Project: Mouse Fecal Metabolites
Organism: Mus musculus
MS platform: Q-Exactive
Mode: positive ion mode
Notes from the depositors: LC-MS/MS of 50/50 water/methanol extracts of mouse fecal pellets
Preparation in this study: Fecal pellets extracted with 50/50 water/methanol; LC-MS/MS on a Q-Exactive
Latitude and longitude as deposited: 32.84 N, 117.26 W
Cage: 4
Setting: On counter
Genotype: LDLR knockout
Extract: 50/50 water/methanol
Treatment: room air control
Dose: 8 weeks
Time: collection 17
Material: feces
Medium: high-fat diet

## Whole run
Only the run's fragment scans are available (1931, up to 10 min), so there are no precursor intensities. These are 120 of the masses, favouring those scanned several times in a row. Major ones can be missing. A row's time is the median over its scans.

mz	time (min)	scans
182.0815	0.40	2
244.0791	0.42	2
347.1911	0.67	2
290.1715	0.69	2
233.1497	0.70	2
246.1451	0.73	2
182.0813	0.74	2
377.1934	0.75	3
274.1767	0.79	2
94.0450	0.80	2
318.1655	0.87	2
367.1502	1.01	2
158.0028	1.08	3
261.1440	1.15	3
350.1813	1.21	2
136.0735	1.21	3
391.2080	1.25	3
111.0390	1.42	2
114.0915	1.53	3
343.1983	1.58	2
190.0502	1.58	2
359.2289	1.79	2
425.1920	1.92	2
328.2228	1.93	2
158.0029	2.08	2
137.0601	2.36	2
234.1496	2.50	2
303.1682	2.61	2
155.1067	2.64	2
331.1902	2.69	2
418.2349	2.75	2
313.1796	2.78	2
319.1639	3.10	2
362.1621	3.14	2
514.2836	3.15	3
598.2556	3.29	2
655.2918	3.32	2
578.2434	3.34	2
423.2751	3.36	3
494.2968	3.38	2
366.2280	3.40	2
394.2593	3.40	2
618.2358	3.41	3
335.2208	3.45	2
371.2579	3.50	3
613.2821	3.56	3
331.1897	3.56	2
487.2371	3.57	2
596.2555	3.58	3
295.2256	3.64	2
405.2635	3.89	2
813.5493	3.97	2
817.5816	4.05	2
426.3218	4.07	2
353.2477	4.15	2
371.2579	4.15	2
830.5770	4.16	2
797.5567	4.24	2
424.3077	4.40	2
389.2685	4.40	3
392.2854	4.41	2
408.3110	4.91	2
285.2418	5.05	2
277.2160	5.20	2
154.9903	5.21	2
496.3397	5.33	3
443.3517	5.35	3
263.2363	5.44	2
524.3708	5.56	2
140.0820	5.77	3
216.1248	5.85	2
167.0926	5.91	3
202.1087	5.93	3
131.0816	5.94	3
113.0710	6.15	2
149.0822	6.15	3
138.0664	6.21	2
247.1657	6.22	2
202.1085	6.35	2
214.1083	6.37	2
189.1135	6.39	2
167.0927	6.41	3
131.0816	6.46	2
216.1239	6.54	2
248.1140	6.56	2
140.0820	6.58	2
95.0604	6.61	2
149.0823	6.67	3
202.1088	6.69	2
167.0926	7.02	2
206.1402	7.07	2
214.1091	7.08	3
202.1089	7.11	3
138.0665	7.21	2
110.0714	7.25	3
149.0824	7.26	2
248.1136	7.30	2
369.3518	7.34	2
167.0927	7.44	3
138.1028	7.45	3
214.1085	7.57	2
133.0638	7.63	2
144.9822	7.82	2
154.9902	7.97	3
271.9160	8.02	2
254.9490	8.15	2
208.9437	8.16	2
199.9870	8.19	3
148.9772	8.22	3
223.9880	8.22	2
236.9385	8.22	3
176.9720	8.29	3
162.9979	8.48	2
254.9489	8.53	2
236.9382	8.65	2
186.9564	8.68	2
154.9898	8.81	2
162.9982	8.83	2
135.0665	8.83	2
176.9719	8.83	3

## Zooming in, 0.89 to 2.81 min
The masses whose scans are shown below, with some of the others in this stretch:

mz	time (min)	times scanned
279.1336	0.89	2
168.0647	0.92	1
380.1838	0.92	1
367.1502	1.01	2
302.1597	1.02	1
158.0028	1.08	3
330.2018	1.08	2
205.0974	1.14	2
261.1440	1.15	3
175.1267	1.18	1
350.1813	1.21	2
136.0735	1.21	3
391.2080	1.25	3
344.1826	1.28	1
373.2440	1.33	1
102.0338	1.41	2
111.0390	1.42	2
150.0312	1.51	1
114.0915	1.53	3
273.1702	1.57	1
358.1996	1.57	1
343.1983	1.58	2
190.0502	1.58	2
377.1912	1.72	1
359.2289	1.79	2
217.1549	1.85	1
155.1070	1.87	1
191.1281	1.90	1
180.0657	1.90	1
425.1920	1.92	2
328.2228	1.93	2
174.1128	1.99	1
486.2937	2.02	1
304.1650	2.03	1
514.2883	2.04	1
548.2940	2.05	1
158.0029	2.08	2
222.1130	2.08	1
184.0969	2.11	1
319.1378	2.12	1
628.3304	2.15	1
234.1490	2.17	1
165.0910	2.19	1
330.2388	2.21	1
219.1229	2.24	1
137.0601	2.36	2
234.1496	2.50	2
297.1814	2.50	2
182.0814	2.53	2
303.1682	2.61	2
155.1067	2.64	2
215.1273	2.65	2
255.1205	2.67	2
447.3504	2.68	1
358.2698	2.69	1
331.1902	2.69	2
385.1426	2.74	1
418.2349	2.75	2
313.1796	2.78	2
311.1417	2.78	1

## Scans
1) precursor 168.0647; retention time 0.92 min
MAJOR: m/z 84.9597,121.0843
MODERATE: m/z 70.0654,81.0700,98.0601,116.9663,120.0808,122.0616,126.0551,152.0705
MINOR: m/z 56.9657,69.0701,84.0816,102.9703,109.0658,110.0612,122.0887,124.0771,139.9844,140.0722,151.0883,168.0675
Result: Likely formula C8H9NO3 ([M+H]+, ion C8H10NO3+).

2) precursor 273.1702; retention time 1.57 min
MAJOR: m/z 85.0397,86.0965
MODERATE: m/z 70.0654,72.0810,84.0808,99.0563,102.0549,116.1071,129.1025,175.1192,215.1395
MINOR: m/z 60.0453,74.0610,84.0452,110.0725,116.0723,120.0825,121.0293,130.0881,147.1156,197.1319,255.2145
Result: Fragments with one fitting formula: 99.0563 C4H7N2O+, 86.0965 C5H12N+, 85.0397 C3H5N2O+, 84.0808 C5H10N+, 84.0452 C4H6NO+, 74.0610 C3H8NO+, 72.0810 C4H10N+, 70.0654 C4H8N+, 60.0453 C2H6NO+. Candidate ion formulas, none certain: C15H21N4O+, score 0.27. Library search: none.

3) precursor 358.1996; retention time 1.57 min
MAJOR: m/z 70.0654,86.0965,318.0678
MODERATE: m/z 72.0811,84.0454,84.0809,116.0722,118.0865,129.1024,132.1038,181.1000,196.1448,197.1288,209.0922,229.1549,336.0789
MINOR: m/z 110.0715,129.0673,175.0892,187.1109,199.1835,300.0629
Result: Tentative composition C16H28N3O6+. A better scan would help confirm this.
Peak assignments:
  70.0654 = C4H8N+
  72.0811 = C4H10N+
  84.0454 = C4H6NO+
  84.0809 = C5H10N+
  86.0965 = C5H12N+
  110.0715 = C5H8N3+
  118.0865 = C5H12NO2+
  129.1024 = C6H13N2O+
  181.1000 = C14H13+
  187.1109 = C13H15O+
  196.1448 = C10H18N3O+
  197.1288 = C10H17N2O2+
  209.0922 = C10H13N2O3+
  229.1549 = C11H21N2O3+

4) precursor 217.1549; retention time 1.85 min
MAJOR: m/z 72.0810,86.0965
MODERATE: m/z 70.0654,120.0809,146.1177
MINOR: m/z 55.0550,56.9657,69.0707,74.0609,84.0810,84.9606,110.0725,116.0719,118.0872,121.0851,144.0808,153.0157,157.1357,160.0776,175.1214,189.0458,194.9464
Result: Likely formula C10H20N2O3 ([M+H]+, ion C10H21N2O3+). Class: Carboxylic acids and derivatives.
Peak assignments:
  55.0550 = C4H7+
  69.0707 = C5H9+
  70.0654 = C4H8N+
  72.0810 = C4H10N+
  74.0609 = C3H8NO+
  84.0810 = C5H10N+
  86.0965 = C5H12N+
  116.0719 = C5H10NO2+
  118.0872 = C5H12NO2+
  120.0809 = C8H10N+
  146.1177 = C7H16NO2+

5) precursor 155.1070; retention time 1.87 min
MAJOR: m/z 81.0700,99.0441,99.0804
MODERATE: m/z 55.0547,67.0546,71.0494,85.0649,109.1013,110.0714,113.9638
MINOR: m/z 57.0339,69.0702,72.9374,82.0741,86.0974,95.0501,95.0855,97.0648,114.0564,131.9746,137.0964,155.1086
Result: Composition C9H15O2+; not identified further.
Peak assignments:
  55.0547 = C4H7+
  57.0339 = C3H5O+
  67.0546 = C5H7+
  69.0702 = C5H9+
  71.0494 = C4H7O+
  81.0700 = C6H9+
  85.0649 = C5H9O+
  95.0501 = C6H7O+
  95.0855 = C7H11+
  97.0648 = C6H9O+
  99.0441 = C5H7O2+
  99.0804 = C6H11O+
  109.1013 = C8H13+
  137.0964 = C9H13O+
  155.1086 = C9H15O2+ precursor

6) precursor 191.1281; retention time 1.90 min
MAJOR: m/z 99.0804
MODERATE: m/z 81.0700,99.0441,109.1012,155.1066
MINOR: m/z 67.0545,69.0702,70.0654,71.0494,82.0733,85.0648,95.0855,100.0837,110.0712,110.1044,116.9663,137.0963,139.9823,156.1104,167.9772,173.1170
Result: Likely formula C9H18O4 ([M+H]+, ion C9H19O4+).
Peak assignments:
  67.0545 = C5H7+
  71.0494 = C4H7O+
  81.0700 = C6H9+
  85.0648 = C5H9O+
  99.0441 = C5H7O2+
  99.0804 = C6H11O+
  109.1012 = C8H13+
  137.0963 = C9H13O+
  155.1066 = C9H15O2+

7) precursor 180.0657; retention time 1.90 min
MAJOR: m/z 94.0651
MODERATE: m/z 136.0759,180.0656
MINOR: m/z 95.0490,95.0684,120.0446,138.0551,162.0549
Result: 4-Acetamidobenzoic acid, C9H9NO3, [M+H]+, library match (level 2). SMILES CC(=O)Nc1ccc(C(=O)O)cc1 No standard was run, so an isomer is possible. Compound class: Benzene and substituted derivatives.
Peak assignments:
  94.0651 = C6H8N+
  120.0446 = C7H6NO+
  136.0759 = C8H10NO+
  138.0551 = C7H8NO2+
  162.0549 = C9H8NO2+
  180.0656 = C9H10NO3+ precursor

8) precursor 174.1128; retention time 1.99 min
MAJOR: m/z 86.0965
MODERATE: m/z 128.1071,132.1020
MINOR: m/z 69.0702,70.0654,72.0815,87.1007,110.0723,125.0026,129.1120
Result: C8H15NO3, seen as [M+H]+. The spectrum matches N-acetyl-l-leucine, CC(=O)NC(CC(C)C)C(=O)O (MSI level 2). The spectrum does not separate it from N-Acetyl-D-allo-isoleucine (CCC(C)C(N=C(C)O)C(=O)O). (Organic acids and derivatives > Carboxylic acids and derivatives).
Peak assignments:
  86.0965 = C5H12N+
  128.1071 = C7H14NO+
  132.1020 = C6H14NO2+

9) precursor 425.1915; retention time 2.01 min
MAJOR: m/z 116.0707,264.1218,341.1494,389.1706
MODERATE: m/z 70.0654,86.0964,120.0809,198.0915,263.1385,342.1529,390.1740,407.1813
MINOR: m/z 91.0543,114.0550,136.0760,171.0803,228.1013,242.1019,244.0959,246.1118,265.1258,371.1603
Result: Likely formula C20H28N2O8 ([M+H]+, ion C20H29N2O8+). Class: Carboxylic acids and derivatives.
Possible structures for C20H28N2O8 [M+H]+ (probability):
  O=C(CNC(Cc1ccccc1)C(=O)N1CCCC1C(=O)O)C(O)C(O)C(O)CO (in silico), p=13%
  O=C(O)C1CCCN1C(=O)C(Cc1ccccc1)NCC1(O)OC(CO)C(O)C1O (in silico), p=4%
  none of these, p=83%
Peak assignments:
  70.0654 = C4H8N+
  86.0964 = C5H12N+
  91.0543 = C7H7+
  114.0550 = C5H8NO2+
  116.0707 = C5H10NO2+
  120.0809 = C8H10N+
  136.0760 = C8H10NO+
  171.0803 = C12H11O+
  198.0915 = C13H12NO+
  228.1013 = C14H14NO2+
  242.1019 = C11H16NO5+
  244.0959 = C14H14NO3+
  246.1118 = C14H16NO3+
  263.1385 = C14H19N2O3+
  264.1218 = C14H18NO4+
  341.1494 = C19H21N2O4+
  371.1603 = C20H23N2O5+
  389.1706 = C20H25N2O6+
  407.1813 = C20H27N2O7+

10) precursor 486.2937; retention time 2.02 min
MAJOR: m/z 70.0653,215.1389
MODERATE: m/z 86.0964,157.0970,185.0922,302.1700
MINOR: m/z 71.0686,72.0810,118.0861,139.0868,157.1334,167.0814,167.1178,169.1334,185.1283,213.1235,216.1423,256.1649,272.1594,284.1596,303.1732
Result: Likely formula C22H39N5O7 ([M+H]+, ion C22H40N5O7+). Class: Polypeptides.
Possible structures for C22H39N5O7 [M+H]+ (probability):
  CC(C)CC(NC(=O)C(C)N)C(=O)NC(CO)C(=O)N1CCCC1C(=O)NC(C(=O)O)C(C)C (in silico), p=6%
  CC(C)CC(N)C(=O)NC(C)C(=O)NC(CO)C(=O)N1CCCC1C(=O)NC(C(=O)O)C(C)C (in silico), p=6%
  none of these, p=88%
Peak assignments:
  70.0653 = C4H8N+
  72.0810 = C4H10N+
  86.0964 = C5H12N+
  157.0970 = C7H13N2O2+
  157.1334 = C8H17N2O+
  185.0922 = C8H13N2O3+
  185.1283 = C9H17N2O2+
  215.1389 = C10H19N2O3+
  284.1596 = C13H22N3O4+
  302.1700 = C13H24N3O5+

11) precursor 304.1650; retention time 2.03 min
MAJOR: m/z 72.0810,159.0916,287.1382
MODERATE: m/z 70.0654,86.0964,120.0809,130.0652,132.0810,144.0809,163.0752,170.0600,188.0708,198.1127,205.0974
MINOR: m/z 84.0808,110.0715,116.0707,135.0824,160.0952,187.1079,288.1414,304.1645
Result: Tentative: Val-trp (C16H21N3O3, [M+H]+), CC(C)C(N)C(=O)NC(Cc1c[nH]c2ccccc12)C(=O)O, or a close isomer. (Organic acids and derivatives > Carboxylic acids and derivatives).
Peak assignments:
  70.0654 = C4H8N+
  72.0810 = C4H10N+
  84.0808 = C5H10N+
  86.0964 = C5H12N+
  110.0715 = C5H8N3+
  116.0707 = C5H10NO2+
  120.0809 = C8H10N+
  130.0652 = C9H8N+
  132.0810 = C9H10N+
  144.0809 = C10H10N+
  159.0916 = C10H11N2+
  163.0752 = C10H11O2+
  170.0600 = C11H8NO+
  188.0708 = C11H10NO2+
  205.0974 = C11H13N2O2+
  287.1382 = C16H19N2O3+
  304.1645 = C16H22N3O3+ precursor

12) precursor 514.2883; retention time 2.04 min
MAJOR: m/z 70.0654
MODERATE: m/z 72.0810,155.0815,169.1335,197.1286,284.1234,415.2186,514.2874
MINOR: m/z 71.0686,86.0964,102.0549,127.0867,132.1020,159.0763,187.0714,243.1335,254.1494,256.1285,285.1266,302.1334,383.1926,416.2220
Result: Likely formula C23H39N5O8 ([M+H]+, ion C23H40N5O8+).
Possible structures for C23H39N5O8 [M+H]+ (probability):
  CC(C)CC(NC(=O)C(CCC(=O)O)NC(=O)CNC(=O)C1CCCN1C(=O)C(N)C(C)C)C(=O)O (in silico), p=9%
  CCC(C)C(NC(=O)C(CCC(=O)O)NC(=O)CNC(=O)C1CCCN1C(=O)C(N)C(C)C)C(=O)O (in silico), p=4%
  none of these, p=87%
Peak assignments:
  70.0654 = C4H8N+
  72.0810 = C4H10N+
  86.0964 = C5H12N+
  102.0549 = C4H8NO2+
  127.0867 = C6H11N2O+
  132.1020 = C6H14NO2+
  155.0815 = C7H11N2O2+
  159.0763 = C6H11N2O3+
  169.1335 = C9H17N2O+
  187.0714 = C7H11N2O4+
  197.1286 = C10H17N2O2+
  243.1335 = C11H19N2O4+
  254.1494 = C12H20N3O3+
  256.1285 = C11H18N3O4+
  284.1234 = C12H18N3O5+
  302.1334 = C12H20N3O6+
  383.1926 = C17H27N4O6+
  415.2186 = C18H31N4O7+
  514.2874 = C23H40N5O8+ precursor

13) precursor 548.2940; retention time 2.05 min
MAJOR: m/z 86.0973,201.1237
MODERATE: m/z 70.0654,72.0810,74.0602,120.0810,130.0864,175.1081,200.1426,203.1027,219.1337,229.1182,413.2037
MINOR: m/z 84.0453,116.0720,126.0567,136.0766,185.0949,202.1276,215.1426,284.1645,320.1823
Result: Likely formula C23H41N5O10 ([M+H]+, ion C23H42N5O10+).
Peak assignments:
  70.0654 = C4H8N+
  72.0810 = C4H10N+
  74.0602 = C3H8NO+
  84.0453 = C4H6NO+
  86.0973 = C5H12N+
  120.0810 = C8H10N+
  130.0864 = C6H12NO2+
  136.0766 = C8H10NO+
  175.1081 = C7H15N2O3+
  200.1426 = C14H18N+
  201.1237 = C9H17N2O3+
  203.1027 = C8H15N2O4+
  215.1426 = C15H19O+
  219.1337 = C9H19N2O4+
  229.1182 = C10H17N2O4+
  284.1645 = C18H22NO2+
  320.1823 = C13H26N3O6+
  413.2037 = C18H29N4O7+

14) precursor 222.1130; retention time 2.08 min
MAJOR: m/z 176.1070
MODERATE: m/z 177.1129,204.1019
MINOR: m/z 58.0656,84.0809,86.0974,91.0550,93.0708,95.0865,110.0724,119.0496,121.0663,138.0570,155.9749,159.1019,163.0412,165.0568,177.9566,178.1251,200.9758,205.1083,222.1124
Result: Likely formula C12H15NO3 ([M+H]+, ion C12H16NO3+).
Peak assignments:
  58.0656 = C3H8N+
  84.0809 = C5H10N+
  86.0974 = C5H12N+
  91.0550 = C7H7+
  93.0708 = C7H9+
  95.0865 = C7H11+
  119.0496 = C8H7O+
  176.1070 = C11H14NO+
  204.1019 = C12H14NO2+
  222.1124 = C12H16NO3+ precursor

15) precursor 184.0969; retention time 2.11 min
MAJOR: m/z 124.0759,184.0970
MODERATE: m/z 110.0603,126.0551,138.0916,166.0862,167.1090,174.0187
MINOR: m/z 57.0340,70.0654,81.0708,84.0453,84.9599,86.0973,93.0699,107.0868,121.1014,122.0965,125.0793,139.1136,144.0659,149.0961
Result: Likely formula C9H13NO3 ([M+H]+, ion C9H14NO3+).
Possible structures for C9H13NO3 [M+H]+ (probability):
  CC1(C)OC(=O)C2C(=O)NCCC21, p=7%
  O=C(O)CC12CCCN1C(=O)CC2 (in silico), p=4%
  none of these, p=89%
Peak assignments:
  57.0340 = C3H5O+
  70.0654 = C4H8N+
  81.0708 = C6H9+
  84.0453 = C4H6NO+
  86.0973 = C5H12N+
  93.0699 = C7H9+
  107.0868 = C8H11+
  110.0603 = C6H8NO+
  122.0965 = C8H12N+
  124.0759 = C7H10NO+
  126.0551 = C6H8NO2+
  138.0916 = C8H12NO+
  144.0659 = C6H10NO3+
  166.0862 = C9H12NO2+
  184.0970 = C9H14NO3+ precursor

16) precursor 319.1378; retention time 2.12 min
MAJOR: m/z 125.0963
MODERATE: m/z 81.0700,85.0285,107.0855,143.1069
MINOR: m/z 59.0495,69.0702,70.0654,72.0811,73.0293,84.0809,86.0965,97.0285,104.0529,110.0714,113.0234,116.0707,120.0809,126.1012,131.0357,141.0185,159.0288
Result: Composition C14H23O8+; not identified further.
Peak assignments:
  73.0293 = C3H5O2+
  81.0700 = C6H9+
  85.0285 = C4H5O2+
  107.0855 = C8H11+
  113.0234 = C5H5O3+
  125.0963 = C8H13O+
  141.0185 = C6H5O4+
  143.1069 = C8H15O2+
  159.0288 = C6H7O5+

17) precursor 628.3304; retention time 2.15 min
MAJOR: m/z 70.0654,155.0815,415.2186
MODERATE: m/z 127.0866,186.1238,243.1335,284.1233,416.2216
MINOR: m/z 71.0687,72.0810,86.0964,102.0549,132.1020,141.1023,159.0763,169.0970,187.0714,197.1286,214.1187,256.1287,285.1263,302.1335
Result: Likely formula C27H45N7O10 ([M+H]+, ion C27H46N7O10+). Class: Carboxylic acids and derivatives.
Peak assignments:
  70.0654 = C4H8N+
  72.0810 = C4H10N+
  86.0964 = C5H12N+
  102.0549 = C4H8NO2+
  127.0866 = C6H11N2O+
  132.1020 = C6H14NO2+
  141.1023 = C7H13N2O+
  155.0815 = C7H11N2O2+
  159.0763 = C6H11N2O3+
  169.0970 = C8H13N2O2+
  186.1238 = C8H16N3O2+
  197.1286 = C10H17N2O2+
  214.1187 = C9H16N3O3+
  302.1335 = C12H20N3O6+
  415.2186 = C18H31N4O7+

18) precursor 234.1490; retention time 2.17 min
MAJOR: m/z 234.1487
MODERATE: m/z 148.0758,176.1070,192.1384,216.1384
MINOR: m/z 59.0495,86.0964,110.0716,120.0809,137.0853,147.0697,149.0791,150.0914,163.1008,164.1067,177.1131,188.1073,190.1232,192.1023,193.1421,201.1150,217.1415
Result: Composition C14H20NO2+; not identified further.
Peak assignments:
  59.0495 = C3H7O+
  86.0964 = C5H12N+
  120.0809 = C8H10N+
  148.0758 = C9H10NO+
  150.0914 = C9H12NO+
  164.1067 = C10H14NO+
  176.1070 = C11H14NO+
  188.1073 = C12H14NO+
  190.1232 = C12H16NO+
  192.1023 = C11H14NO2+
  192.1384 = C12H18NO+
  216.1384 = C14H18NO+
  234.1487 = C14H20NO2+ precursor

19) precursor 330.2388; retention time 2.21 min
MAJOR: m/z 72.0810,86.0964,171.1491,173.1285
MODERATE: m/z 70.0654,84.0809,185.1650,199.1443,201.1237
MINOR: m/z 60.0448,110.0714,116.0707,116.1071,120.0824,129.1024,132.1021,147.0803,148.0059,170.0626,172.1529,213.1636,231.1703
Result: Likely formula C16H31N3O4 ([M+H]+, ion C16H32N3O4+).
Peak assignments:
  60.0448 = C2H6NO+
  70.0654 = C4H8N+
  72.0810 = C4H10N+
  84.0809 = C5H10N+
  86.0964 = C5H12N+
  110.0714 = C5H8N3+
  116.0707 = C5H10NO2+
  116.1071 = C6H14NO+
  129.1024 = C6H13N2O+
  132.1021 = C6H14NO2+
  147.0803 = C10H11O+
  171.1491 = C9H19N2O+
  173.1285 = C8H17N2O2+
  185.1650 = C10H21N2O+
  199.1443 = C10H19N2O2+
  201.1237 = C9H17N2O3+
  231.1703 = C11H23N2O3+

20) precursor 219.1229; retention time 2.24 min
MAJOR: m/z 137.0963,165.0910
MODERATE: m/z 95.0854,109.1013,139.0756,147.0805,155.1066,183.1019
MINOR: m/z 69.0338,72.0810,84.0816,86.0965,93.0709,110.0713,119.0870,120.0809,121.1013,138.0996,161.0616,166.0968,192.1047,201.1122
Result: Likely formula C10H18O5 ([M+H]+, ion C10H19O5+).
Possible structures for C10H18O5 [M+H]+ (probability):
  Hydroxysebacic acid, O=C(O)CCCCCCC(O)CC(=O)O, p=7%
  5-Hydroxysebacate, O=C(O)CCCCC(O)CCCC(=O)O, p=4%
  none of these, p=89%
Peak assignments:
  69.0338 = C4H5O+
  93.0709 = C7H9+
  95.0854 = C7H11+
  109.1013 = C8H13+
  121.1013 = C9H13+
  137.0963 = C9H13O+
  139.0756 = C8H11O2+
  147.0805 = C10H11O+
  155.1066 = C9H15O2+
  165.0910 = C10H13O2+
  183.1019 = C10H15O3+
  201.1122 = C10H17O4+

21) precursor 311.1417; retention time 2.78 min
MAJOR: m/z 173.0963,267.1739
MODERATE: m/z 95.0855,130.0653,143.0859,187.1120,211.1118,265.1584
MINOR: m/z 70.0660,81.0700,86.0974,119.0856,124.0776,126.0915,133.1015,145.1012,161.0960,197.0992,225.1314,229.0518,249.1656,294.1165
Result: Precursor loses NH3 to 294.1165. Fragments with one fitting formula: 145.1012 C11H13+, 143.0859 C11H11+, 133.1015 C10H13+, 130.0653 C9H8N+, 119.0856 C9H11+, 95.0855 C7H11+, 86.0974 C5H12N+, 81.0700 C6H9+, 70.0660 C4H8N+. Formula: undetermined. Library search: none.

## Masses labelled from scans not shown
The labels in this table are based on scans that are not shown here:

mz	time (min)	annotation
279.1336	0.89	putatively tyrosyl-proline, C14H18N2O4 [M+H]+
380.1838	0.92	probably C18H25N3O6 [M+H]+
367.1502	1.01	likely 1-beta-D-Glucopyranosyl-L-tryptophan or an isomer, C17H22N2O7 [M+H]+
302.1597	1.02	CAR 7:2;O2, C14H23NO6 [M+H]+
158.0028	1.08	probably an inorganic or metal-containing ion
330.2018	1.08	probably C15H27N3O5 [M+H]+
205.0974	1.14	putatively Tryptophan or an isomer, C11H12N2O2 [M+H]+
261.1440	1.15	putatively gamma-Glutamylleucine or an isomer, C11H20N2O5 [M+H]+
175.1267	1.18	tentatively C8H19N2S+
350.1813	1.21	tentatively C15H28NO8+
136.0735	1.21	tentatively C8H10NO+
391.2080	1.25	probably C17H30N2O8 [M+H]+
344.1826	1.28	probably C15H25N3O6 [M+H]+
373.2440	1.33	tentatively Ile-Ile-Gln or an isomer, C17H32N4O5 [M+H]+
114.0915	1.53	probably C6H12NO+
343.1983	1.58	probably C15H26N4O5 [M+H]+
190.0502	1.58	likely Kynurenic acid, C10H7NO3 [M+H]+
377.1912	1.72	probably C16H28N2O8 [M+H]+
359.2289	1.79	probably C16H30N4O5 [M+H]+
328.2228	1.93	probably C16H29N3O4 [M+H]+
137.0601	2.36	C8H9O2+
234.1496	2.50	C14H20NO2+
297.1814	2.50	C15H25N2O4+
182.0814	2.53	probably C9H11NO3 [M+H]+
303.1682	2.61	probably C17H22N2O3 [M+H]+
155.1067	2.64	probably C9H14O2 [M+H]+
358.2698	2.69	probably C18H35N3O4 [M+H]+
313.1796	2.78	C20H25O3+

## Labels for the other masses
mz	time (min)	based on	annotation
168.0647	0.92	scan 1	probably C8H9NO3 [M+H]+
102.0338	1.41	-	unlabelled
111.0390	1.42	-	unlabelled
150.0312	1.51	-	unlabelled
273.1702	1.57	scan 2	unlabelled
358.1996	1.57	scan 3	tentatively C16H28N3O6+
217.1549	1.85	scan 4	probably C10H20N2O3 [M+H]+
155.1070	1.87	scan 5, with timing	probably [M+H-2H2O]+ of the molecule that gives 191.1281 (C9H18O4)
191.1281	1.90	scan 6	probably C9H18O4 [M+H]+
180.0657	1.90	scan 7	putatively 4-Acetamidobenzoic acid, C9H9NO3 [M+H]+
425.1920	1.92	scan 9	probably C20H28N2O8 [M+H]+
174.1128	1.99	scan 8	putatively N-acetyl-l-leucine or an isomer, C8H15NO3 [M+H]+
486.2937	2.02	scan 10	probably C22H39N5O7 [M+H]+
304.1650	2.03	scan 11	tentatively Val-trp or an isomer, C16H21N3O3 [M+H]+
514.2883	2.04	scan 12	probably C23H39N5O8 [M+H]+
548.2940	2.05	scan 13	probably C23H41N5O10 [M+H]+
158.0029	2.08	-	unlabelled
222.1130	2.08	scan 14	probably C12H15NO3 [M+H]+
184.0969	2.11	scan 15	probably C9H13NO3 [M+H]+
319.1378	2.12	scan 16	C14H23O8+
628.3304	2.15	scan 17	probably C27H45N7O10 [M+H]+
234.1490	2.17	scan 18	C14H20NO2+
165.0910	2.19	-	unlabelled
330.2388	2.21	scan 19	probably C16H31N3O4 [M+H]+
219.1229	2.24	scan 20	probably C10H18O5 [M+H]+
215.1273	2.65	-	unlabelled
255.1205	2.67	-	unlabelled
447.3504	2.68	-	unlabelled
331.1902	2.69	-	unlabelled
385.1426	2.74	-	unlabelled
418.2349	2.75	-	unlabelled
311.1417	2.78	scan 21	unlabelled

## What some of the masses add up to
- At 1.90 min, 2 masses probably come from one molecule, C9H18O4: 191.1281 [M+H]+ and 155.1070 [M+H-2H2O]+.